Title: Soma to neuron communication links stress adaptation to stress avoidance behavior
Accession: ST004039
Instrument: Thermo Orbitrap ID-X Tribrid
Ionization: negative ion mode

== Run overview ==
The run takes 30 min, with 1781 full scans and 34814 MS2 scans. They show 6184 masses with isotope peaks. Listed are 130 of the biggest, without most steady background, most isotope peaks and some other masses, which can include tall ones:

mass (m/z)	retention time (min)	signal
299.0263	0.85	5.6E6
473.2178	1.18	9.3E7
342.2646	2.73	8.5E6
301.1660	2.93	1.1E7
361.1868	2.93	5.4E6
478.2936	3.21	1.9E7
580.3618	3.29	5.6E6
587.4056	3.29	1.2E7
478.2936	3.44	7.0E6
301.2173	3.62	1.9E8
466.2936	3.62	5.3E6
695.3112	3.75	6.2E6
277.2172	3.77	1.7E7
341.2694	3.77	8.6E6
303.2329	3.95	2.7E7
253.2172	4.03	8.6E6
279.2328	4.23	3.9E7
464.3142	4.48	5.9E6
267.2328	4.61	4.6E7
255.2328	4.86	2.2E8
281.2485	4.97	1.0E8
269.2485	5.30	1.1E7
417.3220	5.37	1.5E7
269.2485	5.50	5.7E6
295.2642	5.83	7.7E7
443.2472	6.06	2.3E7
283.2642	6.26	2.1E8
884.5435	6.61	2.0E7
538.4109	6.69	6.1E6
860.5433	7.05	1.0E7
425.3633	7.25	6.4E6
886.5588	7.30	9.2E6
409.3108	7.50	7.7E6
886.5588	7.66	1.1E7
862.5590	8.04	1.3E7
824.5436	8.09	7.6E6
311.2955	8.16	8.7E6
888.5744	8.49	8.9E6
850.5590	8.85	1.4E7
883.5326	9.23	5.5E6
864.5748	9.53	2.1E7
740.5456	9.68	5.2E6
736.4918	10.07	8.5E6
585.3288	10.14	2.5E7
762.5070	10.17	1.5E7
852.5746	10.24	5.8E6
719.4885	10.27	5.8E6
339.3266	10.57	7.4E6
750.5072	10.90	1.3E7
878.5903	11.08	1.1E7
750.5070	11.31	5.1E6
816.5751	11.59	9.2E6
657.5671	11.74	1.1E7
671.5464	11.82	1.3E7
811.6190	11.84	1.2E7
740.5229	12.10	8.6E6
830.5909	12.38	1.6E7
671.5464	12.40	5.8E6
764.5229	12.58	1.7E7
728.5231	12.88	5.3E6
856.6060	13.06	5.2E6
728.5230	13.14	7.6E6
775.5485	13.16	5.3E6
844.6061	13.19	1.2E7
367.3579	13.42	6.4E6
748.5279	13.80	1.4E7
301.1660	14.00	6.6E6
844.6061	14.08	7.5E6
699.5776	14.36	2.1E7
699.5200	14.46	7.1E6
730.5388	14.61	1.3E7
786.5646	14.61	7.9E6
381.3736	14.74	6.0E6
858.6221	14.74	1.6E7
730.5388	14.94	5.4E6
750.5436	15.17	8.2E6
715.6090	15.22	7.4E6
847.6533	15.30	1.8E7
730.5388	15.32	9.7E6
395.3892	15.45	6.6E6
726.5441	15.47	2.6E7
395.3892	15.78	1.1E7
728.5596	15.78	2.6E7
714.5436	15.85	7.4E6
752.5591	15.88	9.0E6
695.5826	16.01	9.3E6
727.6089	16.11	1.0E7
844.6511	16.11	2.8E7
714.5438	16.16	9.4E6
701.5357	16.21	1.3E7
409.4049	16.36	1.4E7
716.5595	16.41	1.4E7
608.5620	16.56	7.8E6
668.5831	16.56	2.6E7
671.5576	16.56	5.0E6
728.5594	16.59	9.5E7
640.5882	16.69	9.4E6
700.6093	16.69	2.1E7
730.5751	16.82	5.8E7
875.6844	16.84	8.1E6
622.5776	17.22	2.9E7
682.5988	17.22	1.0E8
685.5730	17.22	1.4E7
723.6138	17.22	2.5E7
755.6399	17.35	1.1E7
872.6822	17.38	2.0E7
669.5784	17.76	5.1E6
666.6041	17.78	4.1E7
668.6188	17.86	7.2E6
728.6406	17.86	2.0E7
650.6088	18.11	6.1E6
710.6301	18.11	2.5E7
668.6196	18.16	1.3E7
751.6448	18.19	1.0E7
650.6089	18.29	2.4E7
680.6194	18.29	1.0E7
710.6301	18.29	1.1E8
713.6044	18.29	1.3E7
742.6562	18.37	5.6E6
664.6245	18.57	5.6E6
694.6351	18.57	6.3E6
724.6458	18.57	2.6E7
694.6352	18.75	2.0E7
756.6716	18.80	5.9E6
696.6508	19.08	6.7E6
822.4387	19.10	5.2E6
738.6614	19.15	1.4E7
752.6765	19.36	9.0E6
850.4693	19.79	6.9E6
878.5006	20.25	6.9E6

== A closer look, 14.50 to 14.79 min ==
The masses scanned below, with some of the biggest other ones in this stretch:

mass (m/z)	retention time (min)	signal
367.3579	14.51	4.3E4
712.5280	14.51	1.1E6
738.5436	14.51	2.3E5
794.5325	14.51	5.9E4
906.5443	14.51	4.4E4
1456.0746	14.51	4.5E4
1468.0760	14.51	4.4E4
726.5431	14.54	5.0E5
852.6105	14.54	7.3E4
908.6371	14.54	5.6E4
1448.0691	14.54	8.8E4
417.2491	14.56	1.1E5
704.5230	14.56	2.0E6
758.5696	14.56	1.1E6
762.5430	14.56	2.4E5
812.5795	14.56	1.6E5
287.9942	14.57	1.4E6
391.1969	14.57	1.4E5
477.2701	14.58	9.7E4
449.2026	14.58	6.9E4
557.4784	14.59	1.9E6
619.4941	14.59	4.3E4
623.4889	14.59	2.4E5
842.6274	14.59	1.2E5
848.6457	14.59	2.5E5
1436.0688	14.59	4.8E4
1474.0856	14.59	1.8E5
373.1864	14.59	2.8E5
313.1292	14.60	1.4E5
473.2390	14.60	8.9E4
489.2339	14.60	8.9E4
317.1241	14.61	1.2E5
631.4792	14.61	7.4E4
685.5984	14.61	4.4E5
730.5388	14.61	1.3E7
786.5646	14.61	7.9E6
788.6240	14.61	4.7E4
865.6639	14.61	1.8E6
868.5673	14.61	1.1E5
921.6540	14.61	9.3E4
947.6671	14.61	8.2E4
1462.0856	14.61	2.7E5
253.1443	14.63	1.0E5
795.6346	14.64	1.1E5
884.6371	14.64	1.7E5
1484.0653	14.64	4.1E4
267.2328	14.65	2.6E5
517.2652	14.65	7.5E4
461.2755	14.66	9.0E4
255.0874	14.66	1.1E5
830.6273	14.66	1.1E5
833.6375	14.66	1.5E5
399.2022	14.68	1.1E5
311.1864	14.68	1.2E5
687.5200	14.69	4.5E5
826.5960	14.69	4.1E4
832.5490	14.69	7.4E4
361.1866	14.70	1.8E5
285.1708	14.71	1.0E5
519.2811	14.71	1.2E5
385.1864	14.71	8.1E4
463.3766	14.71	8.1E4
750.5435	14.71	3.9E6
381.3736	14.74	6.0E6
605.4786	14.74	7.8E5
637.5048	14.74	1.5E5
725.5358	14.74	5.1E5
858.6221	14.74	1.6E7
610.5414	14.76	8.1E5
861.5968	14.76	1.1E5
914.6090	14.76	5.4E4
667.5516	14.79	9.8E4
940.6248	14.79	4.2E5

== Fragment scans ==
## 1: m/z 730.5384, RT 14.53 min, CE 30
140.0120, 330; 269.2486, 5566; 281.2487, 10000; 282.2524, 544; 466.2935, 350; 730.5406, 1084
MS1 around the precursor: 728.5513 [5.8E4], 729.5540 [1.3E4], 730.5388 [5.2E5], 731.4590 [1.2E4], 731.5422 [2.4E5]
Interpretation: Fragment formulas: 281.2487 C18H33O2-, 269.2486 C17H33O2-. PE 17:0_18:1, C40H78NO8P, [M-H]-; phosphatidylethanolamine by its class-specific fragments.

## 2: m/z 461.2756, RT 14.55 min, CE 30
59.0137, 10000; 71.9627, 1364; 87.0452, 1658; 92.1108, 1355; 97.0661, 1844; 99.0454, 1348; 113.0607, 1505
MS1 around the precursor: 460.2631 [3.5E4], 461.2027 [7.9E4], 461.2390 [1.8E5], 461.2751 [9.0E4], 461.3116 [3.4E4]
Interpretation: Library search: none. Tentative formulas, best first: C23H41O9- 0.81. Assuming C23H41O9-: fragment formulas: 97.0661 C6H9O-, 59.0137 C2H3O2-. The spectrum may be mixed.

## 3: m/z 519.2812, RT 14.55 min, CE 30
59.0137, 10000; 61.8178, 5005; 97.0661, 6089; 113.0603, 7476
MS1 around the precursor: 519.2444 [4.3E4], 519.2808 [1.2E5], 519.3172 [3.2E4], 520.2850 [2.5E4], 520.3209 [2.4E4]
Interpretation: Tentative composition C25H43O11-. This ion alone may not settle the call. Confidence 0.75.

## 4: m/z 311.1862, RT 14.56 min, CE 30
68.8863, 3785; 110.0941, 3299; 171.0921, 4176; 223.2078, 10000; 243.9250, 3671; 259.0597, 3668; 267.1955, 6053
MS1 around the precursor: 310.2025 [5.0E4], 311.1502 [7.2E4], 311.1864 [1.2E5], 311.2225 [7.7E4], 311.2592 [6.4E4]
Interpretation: Tentative composition C17H27O5-. The spectrum may be mixed.

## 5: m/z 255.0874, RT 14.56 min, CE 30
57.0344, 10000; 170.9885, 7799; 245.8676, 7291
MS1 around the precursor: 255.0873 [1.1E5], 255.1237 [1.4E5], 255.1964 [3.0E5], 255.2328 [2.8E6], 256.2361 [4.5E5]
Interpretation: Tentative composition C12H15O6-. The spectrum may be mixed.

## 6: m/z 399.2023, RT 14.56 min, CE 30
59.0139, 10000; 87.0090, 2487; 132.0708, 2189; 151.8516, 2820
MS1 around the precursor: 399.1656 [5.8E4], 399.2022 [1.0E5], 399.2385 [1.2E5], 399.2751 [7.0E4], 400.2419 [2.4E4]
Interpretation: Fragments: 87.0090 C3H3O3-, 59.0139 C2H3O2-. Tentative composition C20H31O8-. Confidence 0.72. The spectrum may be mixed.

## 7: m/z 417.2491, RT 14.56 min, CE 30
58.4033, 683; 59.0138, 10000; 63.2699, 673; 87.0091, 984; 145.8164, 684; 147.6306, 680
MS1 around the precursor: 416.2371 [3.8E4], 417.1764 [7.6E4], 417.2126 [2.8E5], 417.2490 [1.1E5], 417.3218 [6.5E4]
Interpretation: Tentative composition C21H37O8-. Confidence 0.89. The spectrum may be mixed.

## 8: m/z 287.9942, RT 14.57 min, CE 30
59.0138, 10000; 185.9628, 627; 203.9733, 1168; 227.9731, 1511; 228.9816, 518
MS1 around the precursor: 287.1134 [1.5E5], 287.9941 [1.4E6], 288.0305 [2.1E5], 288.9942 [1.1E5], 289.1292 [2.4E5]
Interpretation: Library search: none. Tentative formulas, best first: C8H8N3O5P2- 0.69; C6H11NO8PS- 0.20. Top candidate: [M-H]- of C8H9N3O5P2. Mass differences fit C2H4O2 to 227.9731.

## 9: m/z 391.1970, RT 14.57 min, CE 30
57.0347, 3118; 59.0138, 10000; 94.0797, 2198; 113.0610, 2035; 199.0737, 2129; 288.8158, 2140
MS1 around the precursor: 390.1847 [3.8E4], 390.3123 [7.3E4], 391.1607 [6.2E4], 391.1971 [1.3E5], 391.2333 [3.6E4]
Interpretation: Tentative composition C18H31O9-. This scan alone may not settle the call. Confidence 0.83. The spectrum may be mixed.

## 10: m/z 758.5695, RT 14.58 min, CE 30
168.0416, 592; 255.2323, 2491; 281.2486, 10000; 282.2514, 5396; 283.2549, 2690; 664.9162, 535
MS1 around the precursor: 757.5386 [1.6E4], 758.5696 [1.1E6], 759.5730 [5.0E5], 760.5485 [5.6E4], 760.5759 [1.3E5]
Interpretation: Assigned product ions: 281.2486 C18H33O2-, 255.2323 C16H31O2-. Ion C42H81NO8P-, likely [M-H]- of C42H82NO8P; structure open. Confidence 0.99. Likely class: Glycerophospholipids.

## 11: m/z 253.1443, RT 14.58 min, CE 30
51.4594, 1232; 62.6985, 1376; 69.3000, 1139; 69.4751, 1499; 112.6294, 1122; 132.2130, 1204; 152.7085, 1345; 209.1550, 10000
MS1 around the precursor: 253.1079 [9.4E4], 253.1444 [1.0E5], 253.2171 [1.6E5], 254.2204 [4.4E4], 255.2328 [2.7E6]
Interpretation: Ion C14H21O4-, likely [M-H]- of C14H22O4; structure open. This scan alone may not settle the call. Confidence 0.81. The spectrum may be mixed.
Ranked candidates for C14H22O4 [M-H]-: C=C1C(=O)OC(CCCCCCCC)C1C(=O)O (0.23); 4-methyl-2-octyl-5-oxo-2H-furan-3-carboxylic acid, CCCCCCCCC1OC(=O)C(C)=C1C(=O)O (0.03); something else (0.74)

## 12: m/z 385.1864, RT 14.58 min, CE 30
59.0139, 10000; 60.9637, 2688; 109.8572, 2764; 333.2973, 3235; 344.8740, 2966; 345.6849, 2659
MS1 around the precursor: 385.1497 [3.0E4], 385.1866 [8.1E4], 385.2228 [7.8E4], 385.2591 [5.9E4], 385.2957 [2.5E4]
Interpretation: Tentative composition C19H29O8-. This scan alone may not settle the call. The spectrum may be mixed.

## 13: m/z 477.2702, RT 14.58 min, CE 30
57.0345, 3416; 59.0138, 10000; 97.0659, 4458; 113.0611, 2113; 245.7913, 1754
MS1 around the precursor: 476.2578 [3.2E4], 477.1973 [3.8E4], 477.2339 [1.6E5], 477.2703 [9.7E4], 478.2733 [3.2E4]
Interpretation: Tentative composition C23H41O10-. This scan alone may not settle the call. Confidence 0.77. The spectrum may be mixed.

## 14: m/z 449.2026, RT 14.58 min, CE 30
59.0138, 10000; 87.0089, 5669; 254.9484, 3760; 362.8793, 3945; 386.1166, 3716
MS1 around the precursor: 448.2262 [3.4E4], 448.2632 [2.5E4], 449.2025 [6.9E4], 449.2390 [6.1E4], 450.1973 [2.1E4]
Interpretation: Ion formula C20H33O11-; adduct and structure open. This ion alone may not settle the call. Confidence 0.91.

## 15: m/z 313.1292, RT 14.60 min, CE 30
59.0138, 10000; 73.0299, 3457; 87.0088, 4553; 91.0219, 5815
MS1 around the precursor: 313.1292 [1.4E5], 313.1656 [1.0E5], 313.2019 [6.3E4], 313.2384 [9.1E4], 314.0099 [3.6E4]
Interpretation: Tentative composition C15H21O7-. This scan alone may not settle the call. Confidence 0.71. The spectrum may be mixed.

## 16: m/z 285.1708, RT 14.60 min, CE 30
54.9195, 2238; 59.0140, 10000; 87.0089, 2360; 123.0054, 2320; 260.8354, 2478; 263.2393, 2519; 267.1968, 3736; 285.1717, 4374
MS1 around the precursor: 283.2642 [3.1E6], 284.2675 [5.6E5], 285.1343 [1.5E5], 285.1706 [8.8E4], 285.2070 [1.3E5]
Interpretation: Tentative composition C15H25O5-. This scan alone may not settle the call. The spectrum may be mixed.

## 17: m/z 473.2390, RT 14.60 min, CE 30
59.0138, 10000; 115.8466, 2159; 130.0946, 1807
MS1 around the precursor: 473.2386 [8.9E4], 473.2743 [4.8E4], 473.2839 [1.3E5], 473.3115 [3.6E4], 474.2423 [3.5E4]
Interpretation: Tentative composition C23H37O10-. This ion alone may not settle the call. Confidence 0.63. The spectrum may be mixed.

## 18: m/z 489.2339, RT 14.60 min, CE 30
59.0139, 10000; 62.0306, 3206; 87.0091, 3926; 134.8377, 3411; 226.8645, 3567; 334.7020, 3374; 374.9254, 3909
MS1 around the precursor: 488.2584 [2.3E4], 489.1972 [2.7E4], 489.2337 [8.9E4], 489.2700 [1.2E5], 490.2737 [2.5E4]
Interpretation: Tentative composition C23H37O11-. This scan alone may not settle the call. Some main peaks are unassigned, so the spectrum may be mixed. The spectrum may be mixed.

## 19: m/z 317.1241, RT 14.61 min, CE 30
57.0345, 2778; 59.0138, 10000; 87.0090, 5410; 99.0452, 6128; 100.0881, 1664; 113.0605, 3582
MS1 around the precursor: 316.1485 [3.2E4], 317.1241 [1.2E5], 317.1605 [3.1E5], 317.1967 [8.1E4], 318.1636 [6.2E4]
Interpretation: Tentative composition C14H21O8-. Confidence 0.57. The spectrum may be mixed.

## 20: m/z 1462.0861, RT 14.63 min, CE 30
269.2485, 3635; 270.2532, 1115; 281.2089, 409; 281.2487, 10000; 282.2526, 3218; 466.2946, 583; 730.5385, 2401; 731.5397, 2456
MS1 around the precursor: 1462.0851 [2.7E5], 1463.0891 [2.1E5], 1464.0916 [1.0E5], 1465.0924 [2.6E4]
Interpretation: Comes out with scan 1, and the two masses fit one molecule, C40H78NO8P, as [M-H]- there and [2M-H]- here. So this ion is probably C80H155N2O16P2-.

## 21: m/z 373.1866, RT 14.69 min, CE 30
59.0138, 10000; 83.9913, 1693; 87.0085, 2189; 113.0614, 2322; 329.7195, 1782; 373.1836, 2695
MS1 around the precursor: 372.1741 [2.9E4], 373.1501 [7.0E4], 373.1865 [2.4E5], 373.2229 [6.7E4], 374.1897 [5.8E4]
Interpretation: Peaks explained: 113.0614 C6H9O2-, 87.0085 C3H3O3-, 59.0138 C2H3O2-. Tentative composition C18H29O8-. Confidence 0.81.

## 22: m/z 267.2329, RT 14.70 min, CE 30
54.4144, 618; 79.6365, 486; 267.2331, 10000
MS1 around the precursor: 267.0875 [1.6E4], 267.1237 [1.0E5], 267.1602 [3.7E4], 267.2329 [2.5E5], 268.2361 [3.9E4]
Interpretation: Ion formula C17H31O2-; adduct and structure open. This scan alone may not settle the call.

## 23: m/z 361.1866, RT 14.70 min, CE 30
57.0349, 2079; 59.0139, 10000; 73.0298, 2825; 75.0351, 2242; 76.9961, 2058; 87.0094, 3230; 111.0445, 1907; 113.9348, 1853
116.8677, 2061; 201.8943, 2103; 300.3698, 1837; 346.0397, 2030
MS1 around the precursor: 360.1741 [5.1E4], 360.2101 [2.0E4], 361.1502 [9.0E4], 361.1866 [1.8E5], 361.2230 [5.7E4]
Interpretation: Assigned ions: 87.0094 C3H3O3-, 73.0298 C3H5O2-, 59.0139 C2H3O2-. Tentative composition C17H29O8-. Confidence 0.79.

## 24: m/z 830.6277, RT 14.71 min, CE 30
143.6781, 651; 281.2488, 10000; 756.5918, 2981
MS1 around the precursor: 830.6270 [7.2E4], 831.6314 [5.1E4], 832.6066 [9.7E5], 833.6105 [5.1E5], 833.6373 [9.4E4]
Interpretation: Assigned ions: 756.5918 C43H83NO7P-, 281.2488 C18H33O2-. A weak lead: PE O-40:2, C45H88NO7P, [M+HCOO]-. Confidence 0.65.

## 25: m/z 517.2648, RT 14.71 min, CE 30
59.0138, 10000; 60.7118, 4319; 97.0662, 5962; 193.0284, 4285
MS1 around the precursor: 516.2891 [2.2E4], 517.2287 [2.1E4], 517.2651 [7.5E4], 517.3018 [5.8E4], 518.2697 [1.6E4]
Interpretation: Tentative composition C25H41O11-. This scan alone may not settle the call. Confidence 0.81. The spectrum may be mixed.

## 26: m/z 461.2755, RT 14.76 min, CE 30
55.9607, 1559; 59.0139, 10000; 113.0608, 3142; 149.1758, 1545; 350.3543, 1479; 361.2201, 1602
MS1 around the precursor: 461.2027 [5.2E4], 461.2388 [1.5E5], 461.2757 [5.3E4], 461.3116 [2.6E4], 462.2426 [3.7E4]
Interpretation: Tentative composition C23H41O9-. This ion alone may not settle the call. Confidence 0.64. The spectrum may be mixed.

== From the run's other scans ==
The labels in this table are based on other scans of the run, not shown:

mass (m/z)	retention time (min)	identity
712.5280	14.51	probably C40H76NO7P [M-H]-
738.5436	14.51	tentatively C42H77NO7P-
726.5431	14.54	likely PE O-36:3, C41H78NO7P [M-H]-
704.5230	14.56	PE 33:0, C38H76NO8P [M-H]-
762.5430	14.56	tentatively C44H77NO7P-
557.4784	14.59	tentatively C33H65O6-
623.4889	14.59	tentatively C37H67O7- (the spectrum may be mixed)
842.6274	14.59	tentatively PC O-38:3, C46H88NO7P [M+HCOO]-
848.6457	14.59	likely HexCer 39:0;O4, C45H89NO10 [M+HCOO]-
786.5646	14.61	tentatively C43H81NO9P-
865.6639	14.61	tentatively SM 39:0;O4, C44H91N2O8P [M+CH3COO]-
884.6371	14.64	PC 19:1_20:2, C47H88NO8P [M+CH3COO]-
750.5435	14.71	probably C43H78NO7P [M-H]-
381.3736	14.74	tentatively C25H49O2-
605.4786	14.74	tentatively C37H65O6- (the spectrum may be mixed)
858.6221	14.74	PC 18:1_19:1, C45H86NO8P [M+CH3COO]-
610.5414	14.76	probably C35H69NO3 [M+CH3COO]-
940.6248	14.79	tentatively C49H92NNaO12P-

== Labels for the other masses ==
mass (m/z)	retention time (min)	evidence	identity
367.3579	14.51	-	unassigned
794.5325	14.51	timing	probably [M-H+HCOONa]- of the molecule that gives 726.5431 (likely PE O-36:3)
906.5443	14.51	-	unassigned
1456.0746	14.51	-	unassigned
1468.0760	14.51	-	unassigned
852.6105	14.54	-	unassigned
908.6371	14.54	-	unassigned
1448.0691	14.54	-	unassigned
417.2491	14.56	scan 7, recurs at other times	tentatively C21H37O8- (the spectrum may be mixed) (perhaps background, or a peak's tail)
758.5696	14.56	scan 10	probably C42H82NO8P [M-H]-
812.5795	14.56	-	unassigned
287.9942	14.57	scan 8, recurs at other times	unassigned (perhaps background, or a peak's tail)
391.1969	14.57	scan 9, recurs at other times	tentatively C18H31O9- (the spectrum may be mixed) (perhaps background, or a peak's tail)
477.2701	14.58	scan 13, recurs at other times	tentatively C23H41O10- (the spectrum may be mixed) (perhaps background, or a peak's tail)
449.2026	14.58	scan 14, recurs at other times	probably C20H33O11- (perhaps background, or a peak's tail)
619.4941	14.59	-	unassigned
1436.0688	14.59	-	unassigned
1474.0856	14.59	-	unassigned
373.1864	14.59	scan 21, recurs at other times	tentatively C18H29O8- (perhaps background, or a peak's tail)
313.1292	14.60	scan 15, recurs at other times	tentatively C15H21O7- (the spectrum may be mixed) (perhaps background, or a peak's tail)
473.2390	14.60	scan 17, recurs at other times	tentatively C23H37O10- (the spectrum may be mixed) (perhaps background, or a peak's tail)
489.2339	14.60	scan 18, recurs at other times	tentatively C23H37O11- (the spectrum may be mixed) (perhaps background, or a peak's tail)
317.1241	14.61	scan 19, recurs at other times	tentatively C14H21O8- (the spectrum may be mixed) (perhaps background, or a peak's tail)
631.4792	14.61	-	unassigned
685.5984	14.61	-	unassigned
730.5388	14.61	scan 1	PE 17:0_18:1, C40H78NO8P [M-H]-
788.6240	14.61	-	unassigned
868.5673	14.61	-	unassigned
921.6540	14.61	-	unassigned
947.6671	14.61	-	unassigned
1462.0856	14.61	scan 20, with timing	probably [2M-H]- of the molecule that gives 730.5388 (PE 17:0_18:1)
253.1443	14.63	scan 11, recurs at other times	probably C14H22O4 [M-H]- (the spectrum may be mixed) (perhaps background, or a peak's tail)
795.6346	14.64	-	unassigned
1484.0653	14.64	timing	probably [2M+Na-2H]- of the molecule that gives 730.5388 (PE 17:0_18:1)
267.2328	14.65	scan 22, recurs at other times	probably C17H31O2- (perhaps background, or a peak's tail)
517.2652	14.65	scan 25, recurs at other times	tentatively C25H41O11- (the spectrum may be mixed) (perhaps background, or a peak's tail)
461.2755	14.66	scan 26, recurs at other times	tentatively C23H41O9- (the spectrum may be mixed) (perhaps background, or a peak's tail)
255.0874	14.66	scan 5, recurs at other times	tentatively C12H15O6- (the spectrum may be mixed) (perhaps background, or a peak's tail)
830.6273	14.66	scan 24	tentatively PE O-40:2, C45H88NO7P [M+HCOO]-
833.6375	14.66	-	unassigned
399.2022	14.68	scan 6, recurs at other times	tentatively C20H31O8- (the spectrum may be mixed) (perhaps background, or a peak's tail)
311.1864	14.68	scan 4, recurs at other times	tentatively C17H27O5- (the spectrum may be mixed) (perhaps background, or a peak's tail)
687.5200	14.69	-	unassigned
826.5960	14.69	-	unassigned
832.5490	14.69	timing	probably [M-H+CH3COONa]- of the molecule that gives 750.5435 (C43H78NO7P)
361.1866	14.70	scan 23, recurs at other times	tentatively C17H29O8- (perhaps background, or a peak's tail)
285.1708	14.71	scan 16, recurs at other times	tentatively C15H25O5- (the spectrum may be mixed) (perhaps background, or a peak's tail)
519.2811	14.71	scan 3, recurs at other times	tentatively C25H43O11- (perhaps background, or a peak's tail)
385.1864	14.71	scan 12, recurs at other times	tentatively C19H29O8- (the spectrum may be mixed) (perhaps background, or a peak's tail)
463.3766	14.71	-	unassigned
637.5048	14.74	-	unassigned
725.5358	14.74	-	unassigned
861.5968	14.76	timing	probably [M+NO3]- of the molecule that gives 858.6221 (PC 18:1_19:1)
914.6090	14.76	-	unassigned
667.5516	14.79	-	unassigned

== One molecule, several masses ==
- At 14.54 min, 2 masses probably come from one molecule, likely PE O-36:3 (C41H78NO7P): 726.5431 [M-H]- and 794.5325 [M-H+HCOONa]-.
- At 14.61 min, 3 masses probably come from one molecule, PE 17:0_18:1 (C40H78NO8P): 730.5388 [M-H]-, 1462.0856 [2M-H]- and 1484.0653 [2M+Na-2H]-.
- At 14.71 min, 2 masses probably come from one molecule, C43H78NO7P: 750.5435 [M-H]- and 832.5490 [M-H+CH3COONa]-.
- At 14.74 min, 2 masses probably come from one molecule, PC 18:1_19:1 (C45H86NO8P): 858.6221 [M+CH3COO]- and 861.5968 [M+NO3]-.